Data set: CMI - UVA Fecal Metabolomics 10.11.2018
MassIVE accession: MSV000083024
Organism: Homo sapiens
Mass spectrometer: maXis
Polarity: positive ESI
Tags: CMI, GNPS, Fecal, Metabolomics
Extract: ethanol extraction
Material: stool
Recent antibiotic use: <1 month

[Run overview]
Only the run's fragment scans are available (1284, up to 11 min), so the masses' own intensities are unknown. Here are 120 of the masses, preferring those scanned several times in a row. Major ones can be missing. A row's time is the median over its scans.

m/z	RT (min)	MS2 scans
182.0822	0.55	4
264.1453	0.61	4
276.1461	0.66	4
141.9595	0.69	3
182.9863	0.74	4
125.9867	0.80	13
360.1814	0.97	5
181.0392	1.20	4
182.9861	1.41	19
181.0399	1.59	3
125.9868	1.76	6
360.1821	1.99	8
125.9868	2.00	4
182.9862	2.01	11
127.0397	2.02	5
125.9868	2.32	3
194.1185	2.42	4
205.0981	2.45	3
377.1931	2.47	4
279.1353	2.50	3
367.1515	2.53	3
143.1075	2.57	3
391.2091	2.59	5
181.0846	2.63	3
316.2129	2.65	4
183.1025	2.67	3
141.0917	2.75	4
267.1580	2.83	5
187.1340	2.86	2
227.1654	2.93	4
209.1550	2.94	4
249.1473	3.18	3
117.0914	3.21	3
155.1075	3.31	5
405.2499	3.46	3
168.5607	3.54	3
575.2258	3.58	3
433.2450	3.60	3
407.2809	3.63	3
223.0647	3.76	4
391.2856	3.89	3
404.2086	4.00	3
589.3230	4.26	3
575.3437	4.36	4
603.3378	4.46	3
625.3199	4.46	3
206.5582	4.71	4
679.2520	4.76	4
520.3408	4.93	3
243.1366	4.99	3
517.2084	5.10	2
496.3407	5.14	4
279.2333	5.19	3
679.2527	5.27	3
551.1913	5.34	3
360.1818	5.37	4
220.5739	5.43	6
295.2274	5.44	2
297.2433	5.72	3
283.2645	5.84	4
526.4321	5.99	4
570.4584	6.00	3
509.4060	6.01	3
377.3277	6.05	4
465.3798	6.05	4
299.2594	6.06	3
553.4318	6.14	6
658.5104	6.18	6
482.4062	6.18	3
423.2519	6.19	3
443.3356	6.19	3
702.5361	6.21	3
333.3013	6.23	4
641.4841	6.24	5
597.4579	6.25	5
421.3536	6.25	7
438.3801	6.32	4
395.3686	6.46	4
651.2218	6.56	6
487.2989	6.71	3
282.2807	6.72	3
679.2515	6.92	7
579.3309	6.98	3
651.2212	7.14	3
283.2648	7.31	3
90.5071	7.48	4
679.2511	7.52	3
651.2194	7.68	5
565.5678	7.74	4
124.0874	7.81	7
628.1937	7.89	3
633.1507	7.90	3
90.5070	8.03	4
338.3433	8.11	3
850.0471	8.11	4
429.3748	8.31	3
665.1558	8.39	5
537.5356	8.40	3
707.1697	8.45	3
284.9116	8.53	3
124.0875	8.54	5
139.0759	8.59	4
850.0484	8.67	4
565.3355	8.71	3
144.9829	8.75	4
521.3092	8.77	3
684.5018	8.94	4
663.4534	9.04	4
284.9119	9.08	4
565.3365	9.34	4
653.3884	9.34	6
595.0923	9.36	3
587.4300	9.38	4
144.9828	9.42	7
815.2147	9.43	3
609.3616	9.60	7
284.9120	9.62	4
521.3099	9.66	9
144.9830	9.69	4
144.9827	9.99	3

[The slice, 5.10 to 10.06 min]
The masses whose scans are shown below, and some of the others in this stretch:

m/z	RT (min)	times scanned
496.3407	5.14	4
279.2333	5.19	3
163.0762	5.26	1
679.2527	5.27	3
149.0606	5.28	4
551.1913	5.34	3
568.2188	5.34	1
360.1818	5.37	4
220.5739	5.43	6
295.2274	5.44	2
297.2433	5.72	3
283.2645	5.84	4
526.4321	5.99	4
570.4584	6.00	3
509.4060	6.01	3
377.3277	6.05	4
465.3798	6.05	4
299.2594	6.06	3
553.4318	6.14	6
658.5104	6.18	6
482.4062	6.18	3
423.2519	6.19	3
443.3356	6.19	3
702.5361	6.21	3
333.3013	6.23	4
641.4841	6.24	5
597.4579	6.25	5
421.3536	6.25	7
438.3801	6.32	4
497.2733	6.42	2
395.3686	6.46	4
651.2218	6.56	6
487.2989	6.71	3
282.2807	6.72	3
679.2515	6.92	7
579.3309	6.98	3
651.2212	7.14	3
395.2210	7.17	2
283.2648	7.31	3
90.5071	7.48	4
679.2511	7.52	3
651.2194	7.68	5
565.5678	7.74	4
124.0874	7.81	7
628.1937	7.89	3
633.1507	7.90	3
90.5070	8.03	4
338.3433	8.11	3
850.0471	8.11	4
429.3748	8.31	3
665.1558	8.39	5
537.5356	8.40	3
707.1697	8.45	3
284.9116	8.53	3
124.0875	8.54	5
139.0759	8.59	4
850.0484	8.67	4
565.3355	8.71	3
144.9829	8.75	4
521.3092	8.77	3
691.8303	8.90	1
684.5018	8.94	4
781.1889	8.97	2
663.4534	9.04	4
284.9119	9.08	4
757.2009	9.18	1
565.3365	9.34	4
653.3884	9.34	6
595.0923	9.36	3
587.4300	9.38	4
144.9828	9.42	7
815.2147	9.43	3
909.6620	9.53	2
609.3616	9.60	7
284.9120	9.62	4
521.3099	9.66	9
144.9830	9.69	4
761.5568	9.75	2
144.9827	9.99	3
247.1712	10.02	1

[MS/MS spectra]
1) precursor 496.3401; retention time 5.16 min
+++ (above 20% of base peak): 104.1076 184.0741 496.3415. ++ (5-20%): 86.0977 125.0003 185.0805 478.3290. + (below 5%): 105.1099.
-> Level 3: LPC 16:0 | C24H50NO7P | [M+H]+. Branching and the place of the chain on the backbone are not determined.
Assigned peaks: m/z 86.0977 C5H12N+; m/z 104.1076 C5H14NO+; m/z 125.0003 C2H6O4P+; m/z 184.0741 C5H15NO4P+; m/z 185.0805 C9H13O4+; m/z 478.3290 C24H49NO6P+; m/z 496.3415 C24H51NO7P+ (precursor)

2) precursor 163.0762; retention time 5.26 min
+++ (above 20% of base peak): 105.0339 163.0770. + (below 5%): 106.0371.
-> The ion is C10H11O2+. May be an in-source fragment.
Assigned peaks: m/z 105.0339 C7H5O+; m/z 163.0770 C10H11O2+ (precursor)

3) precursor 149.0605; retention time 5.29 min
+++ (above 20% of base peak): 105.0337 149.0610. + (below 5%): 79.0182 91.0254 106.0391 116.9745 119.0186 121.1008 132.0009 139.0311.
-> Likely formula C9H8O2 ([M+H]+, ion C9H9O2+).
Ranked candidates for C9H8O2 [M+H]+: Cinnamic acid, O=C(O)C=Cc1ccccc1 (0.39); Vinyl benzoate, C=COC(=O)c1ccccc1 (0.10); other (0.51)
Assigned peaks: m/z 79.0182 C5H3O+; m/z 105.0337 C7H5O+; m/z 149.0610 C9H9O2+ (precursor)

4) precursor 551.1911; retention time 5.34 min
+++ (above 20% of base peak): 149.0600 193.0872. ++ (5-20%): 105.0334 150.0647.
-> Likely formula C30H30O10 ([M+H]+, ion C30H31O10+). Class: Benzene and substituted derivatives.
Ranked candidates for C30H30O10 [M+H]+: O=C(OCCOCCOC(=O)c1ccccc1C(=O)OCCOCCOC(=O)c1ccccc1)c1ccccc1 (in silico) (0.22); other (0.78)
Assigned peaks: m/z 105.0334 C7H5O+; m/z 149.0600 C9H9O2+; m/z 193.0872 C11H13O3+

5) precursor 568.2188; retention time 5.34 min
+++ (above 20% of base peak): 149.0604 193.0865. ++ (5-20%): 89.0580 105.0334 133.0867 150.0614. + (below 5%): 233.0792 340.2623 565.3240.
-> Comes out with scan 4, and the two masses fit one molecule, C30H30O10, as [M+H]+ there and [M+NH4]+ here. So this ion is probably C30H34NO10+.
Ranked candidates for C30H30O10 [M+NH4]+: O=C(OCCOCCOC(=O)c1ccccc1C(=O)OCCOCCOC(=O)c1ccccc1)c1ccccc1 (in silico) (0.19); other (0.81)
Assigned peaks: m/z 105.0334 C7H5O+; m/z 133.0867 C6H13O3+; m/z 149.0604 C9H9O2+; m/z 193.0865 C11H13O3+

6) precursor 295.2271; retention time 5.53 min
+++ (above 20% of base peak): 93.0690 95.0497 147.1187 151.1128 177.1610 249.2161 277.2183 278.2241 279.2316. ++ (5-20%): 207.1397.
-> The ion is C18H31O3+.
Assigned peaks: m/z 93.0690 C7H9+; m/z 95.0497 C6H7O+; m/z 151.1128 C10H15O+; m/z 207.1397 C13H19O2+; m/z 277.2183 C18H29O2+

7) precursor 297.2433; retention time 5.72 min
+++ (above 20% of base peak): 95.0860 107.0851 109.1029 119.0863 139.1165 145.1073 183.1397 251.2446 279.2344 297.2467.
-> The ion is C18H33O3+.
Assigned peaks: m/z 95.0860 C7H11+; m/z 107.0851 C8H11+; m/z 119.0863 C9H11+; m/z 183.1397 C11H19O2+; m/z 279.2344 C18H31O2+; m/z 297.2467 C18H33O3+ (precursor)

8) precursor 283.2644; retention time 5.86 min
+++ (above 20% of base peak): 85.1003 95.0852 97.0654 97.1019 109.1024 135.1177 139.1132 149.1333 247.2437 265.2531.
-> The ion is C18H35O2+. May be an in-source fragment.
Assigned peaks: m/z 85.1003 C6H13+; m/z 95.0852 C7H11+; m/z 97.0654 C6H9O+; m/z 97.1019 C7H13+; m/z 109.1024 C8H13+; m/z 135.1177 C10H15+; m/z 139.1132 C9H15O+; m/z 149.1333 C11H17+; m/z 247.2437 C18H31+; m/z 265.2531 C18H33O+

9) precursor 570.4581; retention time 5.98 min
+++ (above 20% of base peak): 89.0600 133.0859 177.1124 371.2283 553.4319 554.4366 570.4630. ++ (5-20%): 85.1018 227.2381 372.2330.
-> Likely formula C29H60O9 ([M+NH4]+, ion C29H64NO9+). Class: Organooxygen compounds.
Ranked candidates for C29H60O9 [M+NH4]+: CCCCCCCCCCCCCOCCOCCOCCOCCOCCOCCOCCOCCO (0.33); CC(C)CCCCCCCCCCOCCOCCOCCOCCOCCOCCOCCOCCO (0.07); other (0.60)
Assigned peaks: m/z 85.1018 C6H13+; m/z 89.0600 C4H9O2+; m/z 133.0859 C6H13O3+; m/z 177.1124 C8H17O4+; m/z 227.2381 C15H31O+; m/z 371.2283 C16H35O9+; m/z 553.4319 C29H61O9+; m/z 570.4630 C29H64NO9+ (precursor)

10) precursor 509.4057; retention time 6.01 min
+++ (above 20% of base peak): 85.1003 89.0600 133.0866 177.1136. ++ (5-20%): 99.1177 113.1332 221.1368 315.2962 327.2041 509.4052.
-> Likely formula C27H56O8 ([M+H]+, ion C27H57O8+). Class: Organooxygen compounds.
Ranked candidates for C27H56O8 [M+H]+: CCCCCCCCCCCCCOCCOCCOCCOCCOCCOCCOCCO (0.13); CC(C)CCCCCCCCCCOCCOCCOCCOCCOCCOCCOCCO (0.09); other (0.78)
Assigned peaks: m/z 85.1003 C6H13+; m/z 99.1177 C7H15+; m/z 113.1332 C8H17+; m/z 327.2041 C14H31O8+; m/z 509.4052 C27H57O8+ (precursor)

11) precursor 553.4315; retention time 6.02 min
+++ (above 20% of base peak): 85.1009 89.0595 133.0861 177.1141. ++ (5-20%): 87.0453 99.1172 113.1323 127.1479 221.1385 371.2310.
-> Likely formula C29H60O9 ([M+H]+, ion C29H61O9+). Class: Organooxygen compounds.
Ranked candidates for C29H60O9 [M+H]+: CCCCCCCCCCCCCOCCOCCOCCOCCOCCOCCOCCOCCO (0.36); CC(C)CCCCCCCCCCOCCOCCOCCOCCOCCOCCOCCOCCO (0.05); other (0.59)
Assigned peaks: m/z 85.1009 C6H13+; m/z 87.0453 C4H7O2+; m/z 89.0595 C4H9O2+; m/z 99.1172 C7H15+; m/z 113.1323 C8H17+; m/z 127.1479 C9H19+; m/z 133.0861 C6H13O3+; m/z 177.1141 C8H17O4+; m/z 221.1385 C10H21O5+; m/z 371.2310 C16H35O9+

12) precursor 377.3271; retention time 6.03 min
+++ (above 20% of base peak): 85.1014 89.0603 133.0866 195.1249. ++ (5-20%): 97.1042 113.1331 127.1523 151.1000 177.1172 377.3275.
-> Likely formula C21H44O5 ([M+H]+, ion C21H45O5+). Class: Organooxygen compounds.
Ranked candidates for C21H44O5 [M+H]+: 2-[2-[2-(2-tridecoxyethoxy)ethoxy]ethoxy]ethanol, CCCCCCCCCCCCCOCCOCCOCCOCCO (0.43); 2-[2-[2-[2-(11-methyldodecoxy)ethoxy]ethoxy]ethoxy]ethanol, CC(C)CCCCCCCCCCOCCOCCOCCOCCO (0.05); other (0.52)
Assigned peaks: m/z 85.1014 C6H13+; m/z 113.1331 C8H17+; m/z 195.1249 C8H19O5+; m/z 377.3275 C21H45O5+ (precursor)

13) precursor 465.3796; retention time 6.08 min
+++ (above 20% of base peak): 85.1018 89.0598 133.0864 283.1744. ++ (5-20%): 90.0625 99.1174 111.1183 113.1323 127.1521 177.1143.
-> Likely formula C25H52O7 ([M+H]+, ion C25H53O7+). Class: Organooxygen compounds.
Assigned peaks: m/z 85.1018 C6H13+; m/z 99.1174 C7H15+; m/z 111.1183 C8H15+; m/z 113.1323 C8H17+; m/z 283.1744 C12H27O7+

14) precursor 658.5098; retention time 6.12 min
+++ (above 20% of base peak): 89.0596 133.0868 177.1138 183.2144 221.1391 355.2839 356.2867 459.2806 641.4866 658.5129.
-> The ion is C33H72NO11+. Class: Organooxygen compounds.
Assigned peaks: m/z 89.0596 C4H9O2+; m/z 133.0868 C6H13O3+; m/z 177.1138 C8H17O4+; m/z 221.1391 C10H21O5+; m/z 355.2839 C21H39O4+; m/z 459.2806 C20H43O11+; m/z 641.4866 C33H69O11+; m/z 658.5129 C33H72NO11+ (precursor)

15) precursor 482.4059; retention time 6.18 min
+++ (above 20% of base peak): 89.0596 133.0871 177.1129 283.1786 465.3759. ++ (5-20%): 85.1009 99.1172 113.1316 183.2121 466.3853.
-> Likely formula C25H52O7 ([M+NH4]+, ion C25H56NO7+). Class: Organooxygen compounds.
Assigned peaks: m/z 85.1009 C6H13+; m/z 99.1172 C7H15+; m/z 183.2121 C13H27+

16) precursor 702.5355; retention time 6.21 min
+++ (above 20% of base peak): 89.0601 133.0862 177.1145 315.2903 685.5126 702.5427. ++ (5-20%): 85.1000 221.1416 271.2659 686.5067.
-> The ion is C35H76NO12+. Class: Organooxygen compounds.
Assigned peaks: m/z 89.0601 C4H9O2+; m/z 133.0862 C6H13O3+; m/z 177.1145 C11H15NO+•; m/z 221.1416 C13H19NO2+•; m/z 271.2659 C17H35O2+; m/z 315.2903 C19H39O3+; m/z 685.5126 C35H73O12+; m/z 686.5067 C34H72NO12+; m/z 702.5427 C35H76NO12+ (precursor)

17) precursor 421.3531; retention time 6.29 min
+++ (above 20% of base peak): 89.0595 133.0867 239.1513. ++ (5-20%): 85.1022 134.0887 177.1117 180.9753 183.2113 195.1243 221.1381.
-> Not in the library, but it fragments like Laureth-5 (CCCCCCCCCCCCOCCOCCOCCOCCOCCO) offset by +14.0157 = +CH2. Likely C23H48O6, observed as [M+H]+. The link is tentative.
Assigned peaks: m/z 85.1022 C6H13+; m/z 183.2113 C13H27+; m/z 195.1243 C8H19O5+; m/z 239.1513 C10H23O6+

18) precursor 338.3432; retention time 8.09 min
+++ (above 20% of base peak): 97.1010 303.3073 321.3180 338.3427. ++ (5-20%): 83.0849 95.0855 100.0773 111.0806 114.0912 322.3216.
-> Likely formula C22H43NO ([M+H]+, ion C22H44NO+). Class: Fatty Acyls.
Assigned peaks: m/z 83.0849 C6H11+; m/z 95.0855 C7H11+; m/z 97.1010 C7H13+; m/z 111.0806 C7H11O+; m/z 114.0912 C6H12NO+; m/z 303.3073 C22H39+; m/z 321.3180 C22H41O+; m/z 338.3427 C22H44NO+ (precursor)

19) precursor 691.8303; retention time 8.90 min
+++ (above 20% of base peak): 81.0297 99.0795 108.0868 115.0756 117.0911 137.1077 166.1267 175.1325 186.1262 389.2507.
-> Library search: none. No formula scored well. Low-mass fragments fit 137.1077 C8H13N2+.

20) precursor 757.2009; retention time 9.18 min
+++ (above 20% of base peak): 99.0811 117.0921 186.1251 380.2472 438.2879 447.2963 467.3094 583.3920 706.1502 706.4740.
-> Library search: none. No formula scored well. Low-mass fragments fit 117.0921 C6H13O2+.

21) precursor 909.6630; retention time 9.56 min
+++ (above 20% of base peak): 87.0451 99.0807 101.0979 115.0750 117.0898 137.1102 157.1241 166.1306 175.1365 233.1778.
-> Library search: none. No formula scored well. Low-mass fragments fit 157.1241 C9H17O2+, 87.0451 C4H7O2+.

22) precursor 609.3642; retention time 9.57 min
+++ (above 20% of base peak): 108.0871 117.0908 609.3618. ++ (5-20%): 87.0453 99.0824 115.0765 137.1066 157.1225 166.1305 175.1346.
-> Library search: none. No formula scored well. Low-mass fragments fit 115.0765 C6H11O2+, 87.0453 C4H7O2+.

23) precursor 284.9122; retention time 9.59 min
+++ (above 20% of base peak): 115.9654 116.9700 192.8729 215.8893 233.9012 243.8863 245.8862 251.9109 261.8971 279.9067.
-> Likely inorganic or metal-containing ion. A better scan would help confirm this.

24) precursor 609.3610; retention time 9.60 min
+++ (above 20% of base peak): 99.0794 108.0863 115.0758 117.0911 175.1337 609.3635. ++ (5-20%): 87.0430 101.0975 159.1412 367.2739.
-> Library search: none. No formula scored well. Low-mass fragments fit 101.0975 C6H13O+.

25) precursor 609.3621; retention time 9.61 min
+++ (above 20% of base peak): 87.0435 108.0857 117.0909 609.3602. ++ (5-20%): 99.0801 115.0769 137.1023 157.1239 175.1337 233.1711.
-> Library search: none. No formula scored well. Low-mass fragments fit 157.1239 C9H17O2+, 115.0769 C6H11O2+, 87.0435 C4H7O2+.

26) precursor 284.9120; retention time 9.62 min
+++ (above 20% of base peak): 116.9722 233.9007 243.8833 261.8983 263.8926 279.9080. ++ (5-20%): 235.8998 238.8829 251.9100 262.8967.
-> Likely inorganic or metal-containing ion. A better scan would help confirm this.

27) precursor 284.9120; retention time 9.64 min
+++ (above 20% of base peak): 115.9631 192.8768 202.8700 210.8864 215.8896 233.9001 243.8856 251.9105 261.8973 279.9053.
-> Likely inorganic or metal-containing ion. A better scan would help confirm this.

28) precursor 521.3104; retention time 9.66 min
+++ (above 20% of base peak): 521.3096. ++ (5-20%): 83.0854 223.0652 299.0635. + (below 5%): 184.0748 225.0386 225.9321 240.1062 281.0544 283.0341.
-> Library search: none. No formula scored well. Low-mass fragments fit 83.0854 C6H11+.

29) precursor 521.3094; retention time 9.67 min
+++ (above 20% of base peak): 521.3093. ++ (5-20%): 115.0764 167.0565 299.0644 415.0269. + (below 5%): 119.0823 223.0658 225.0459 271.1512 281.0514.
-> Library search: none. No formula scored well. Low-mass fragments fit 115.0764 C6H11O2+.

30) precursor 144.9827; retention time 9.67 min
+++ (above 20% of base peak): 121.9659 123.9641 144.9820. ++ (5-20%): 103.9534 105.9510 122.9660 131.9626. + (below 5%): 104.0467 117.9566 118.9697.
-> Likely inorganic or metal-containing ion.

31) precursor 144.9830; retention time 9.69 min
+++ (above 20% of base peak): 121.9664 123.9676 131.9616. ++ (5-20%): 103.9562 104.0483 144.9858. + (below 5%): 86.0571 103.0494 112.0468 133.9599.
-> Likely inorganic or metal-containing ion.

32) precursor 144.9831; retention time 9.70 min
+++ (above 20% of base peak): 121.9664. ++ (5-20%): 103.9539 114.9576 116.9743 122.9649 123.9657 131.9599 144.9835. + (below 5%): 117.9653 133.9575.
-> Likely inorganic or metal-containing ion.

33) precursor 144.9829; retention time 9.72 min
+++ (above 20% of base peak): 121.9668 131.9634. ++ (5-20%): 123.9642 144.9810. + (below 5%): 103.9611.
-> Likely inorganic or metal-containing ion.

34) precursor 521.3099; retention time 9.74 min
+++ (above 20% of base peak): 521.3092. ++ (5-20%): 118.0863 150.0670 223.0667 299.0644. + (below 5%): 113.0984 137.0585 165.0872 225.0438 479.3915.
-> Likely siloxane background ion. A better scan would help confirm this.

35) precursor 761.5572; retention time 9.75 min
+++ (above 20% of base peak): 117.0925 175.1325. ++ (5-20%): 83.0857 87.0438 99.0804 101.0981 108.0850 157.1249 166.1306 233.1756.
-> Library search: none. No formula scored well. Low-mass fragments fit 117.0925 C6H13O2+, 87.0438 C4H7O2+, 83.0857 C6H11+.

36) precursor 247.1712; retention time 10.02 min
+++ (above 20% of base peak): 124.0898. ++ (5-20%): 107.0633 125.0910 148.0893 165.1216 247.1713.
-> Best ion formula, uncertain: C16H23O2+.
Assigned peaks: m/z 148.0893 C10H12O+•; m/z 247.1713 C16H23O2+ (precursor)

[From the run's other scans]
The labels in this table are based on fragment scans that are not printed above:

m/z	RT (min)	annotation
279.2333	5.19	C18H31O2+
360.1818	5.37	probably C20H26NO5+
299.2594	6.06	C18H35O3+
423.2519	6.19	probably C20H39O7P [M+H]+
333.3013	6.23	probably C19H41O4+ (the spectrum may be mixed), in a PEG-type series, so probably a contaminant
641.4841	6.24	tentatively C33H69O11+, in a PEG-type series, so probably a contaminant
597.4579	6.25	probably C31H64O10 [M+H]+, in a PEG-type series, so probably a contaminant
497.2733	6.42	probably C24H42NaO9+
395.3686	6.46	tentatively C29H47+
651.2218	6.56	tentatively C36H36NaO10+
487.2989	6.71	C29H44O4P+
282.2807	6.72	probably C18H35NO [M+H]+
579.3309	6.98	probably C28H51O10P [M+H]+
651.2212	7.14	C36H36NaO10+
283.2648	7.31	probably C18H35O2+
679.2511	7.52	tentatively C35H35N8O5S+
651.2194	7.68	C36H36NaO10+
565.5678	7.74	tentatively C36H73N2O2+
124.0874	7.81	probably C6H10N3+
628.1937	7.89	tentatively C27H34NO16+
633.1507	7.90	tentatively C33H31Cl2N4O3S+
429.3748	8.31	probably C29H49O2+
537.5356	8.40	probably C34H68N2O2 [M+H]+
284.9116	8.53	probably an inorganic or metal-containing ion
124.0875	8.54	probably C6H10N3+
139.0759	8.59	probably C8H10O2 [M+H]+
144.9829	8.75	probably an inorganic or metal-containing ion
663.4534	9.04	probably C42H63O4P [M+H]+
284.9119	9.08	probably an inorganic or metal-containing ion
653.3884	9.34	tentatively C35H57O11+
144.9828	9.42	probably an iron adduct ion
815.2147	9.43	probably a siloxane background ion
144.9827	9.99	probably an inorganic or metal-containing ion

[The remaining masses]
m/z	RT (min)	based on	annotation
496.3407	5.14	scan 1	LPC 16:0, C24H50NO7P [M+H]+
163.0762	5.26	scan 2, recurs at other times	C10H11O2+ (perhaps background, or a peak's tail)
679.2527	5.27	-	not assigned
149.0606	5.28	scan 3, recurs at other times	probably C9H8O2 [M+H]+ (perhaps background, or a peak's tail)
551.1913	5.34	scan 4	probably C30H30O10 [M+H]+
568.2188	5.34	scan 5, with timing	probably [M+NH4]+ of the molecule that gives 551.1913 (C30H30O10)
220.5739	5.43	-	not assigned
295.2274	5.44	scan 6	C18H31O3+
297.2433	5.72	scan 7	C18H33O3+
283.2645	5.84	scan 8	C18H35O2+
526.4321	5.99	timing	probably [M+NH4]+ of the molecule that gives 509.4060 (C27H56O8), in a PEG-type series, so probably a contaminant
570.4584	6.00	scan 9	probably C29H60O9 [M+NH4]+
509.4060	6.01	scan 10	probably C27H56O8 [M+H]+, in a PEG-type series, so probably a contaminant
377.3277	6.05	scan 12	probably C21H44O5 [M+H]+, in a PEG-type series, so probably a contaminant
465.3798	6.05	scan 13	probably C25H52O7 [M+H]+, in a PEG-type series, so probably a contaminant
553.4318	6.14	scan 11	probably C29H60O9 [M+H]+, in a PEG-type series, so probably a contaminant
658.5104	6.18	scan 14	C33H72NO11+
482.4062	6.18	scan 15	probably C25H52O7 [M+NH4]+
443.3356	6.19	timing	probably [M+Na]+ of the molecule that gives 421.3536 (C23H48O6), in a PEG-type series, so probably a contaminant
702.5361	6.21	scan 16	C35H76NO12+
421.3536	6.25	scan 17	probably C23H48O6 [M+H]+, in a PEG-type series, so probably a contaminant
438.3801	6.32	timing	probably [M+NH4]+ of the molecule that gives 421.3536 (C23H48O6), in a PEG-type series, so probably a contaminant
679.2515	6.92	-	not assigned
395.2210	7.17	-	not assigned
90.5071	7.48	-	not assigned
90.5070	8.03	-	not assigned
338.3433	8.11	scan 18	probably C22H43NO [M+H]+
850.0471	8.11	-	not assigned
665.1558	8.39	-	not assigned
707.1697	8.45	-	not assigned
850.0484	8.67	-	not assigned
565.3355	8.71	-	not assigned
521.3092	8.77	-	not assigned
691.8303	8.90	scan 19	not assigned
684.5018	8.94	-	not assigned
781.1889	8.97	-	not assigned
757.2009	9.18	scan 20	not assigned
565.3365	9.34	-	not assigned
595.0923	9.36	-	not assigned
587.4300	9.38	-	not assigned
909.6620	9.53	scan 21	not assigned
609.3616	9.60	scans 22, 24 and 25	not assigned
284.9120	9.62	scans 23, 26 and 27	probably an inorganic or metal-containing ion
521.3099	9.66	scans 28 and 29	not assigned
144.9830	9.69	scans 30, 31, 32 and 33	probably an inorganic or metal-containing ion
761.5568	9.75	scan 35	not assigned
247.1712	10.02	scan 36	tentatively C16H23O2+

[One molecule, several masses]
- At 5.34 min, 2 masses probably come from one molecule, C30H30O10: 551.1913 [M+H]+ and 568.2188 [M+NH4]+.
- At 6.01 min, 2 masses probably come from one molecule, C27H56O8, in a PEG-type series, so probably a contaminant: 509.4060 [M+H]+ and 526.4321 [M+NH4]+.
- At 6.25 min, 3 masses probably come from one molecule, C23H48O6, in a PEG-type series, so probably a contaminant: 421.3536 [M+H]+, 443.3356 [M+Na]+ and 438.3801 [M+NH4]+.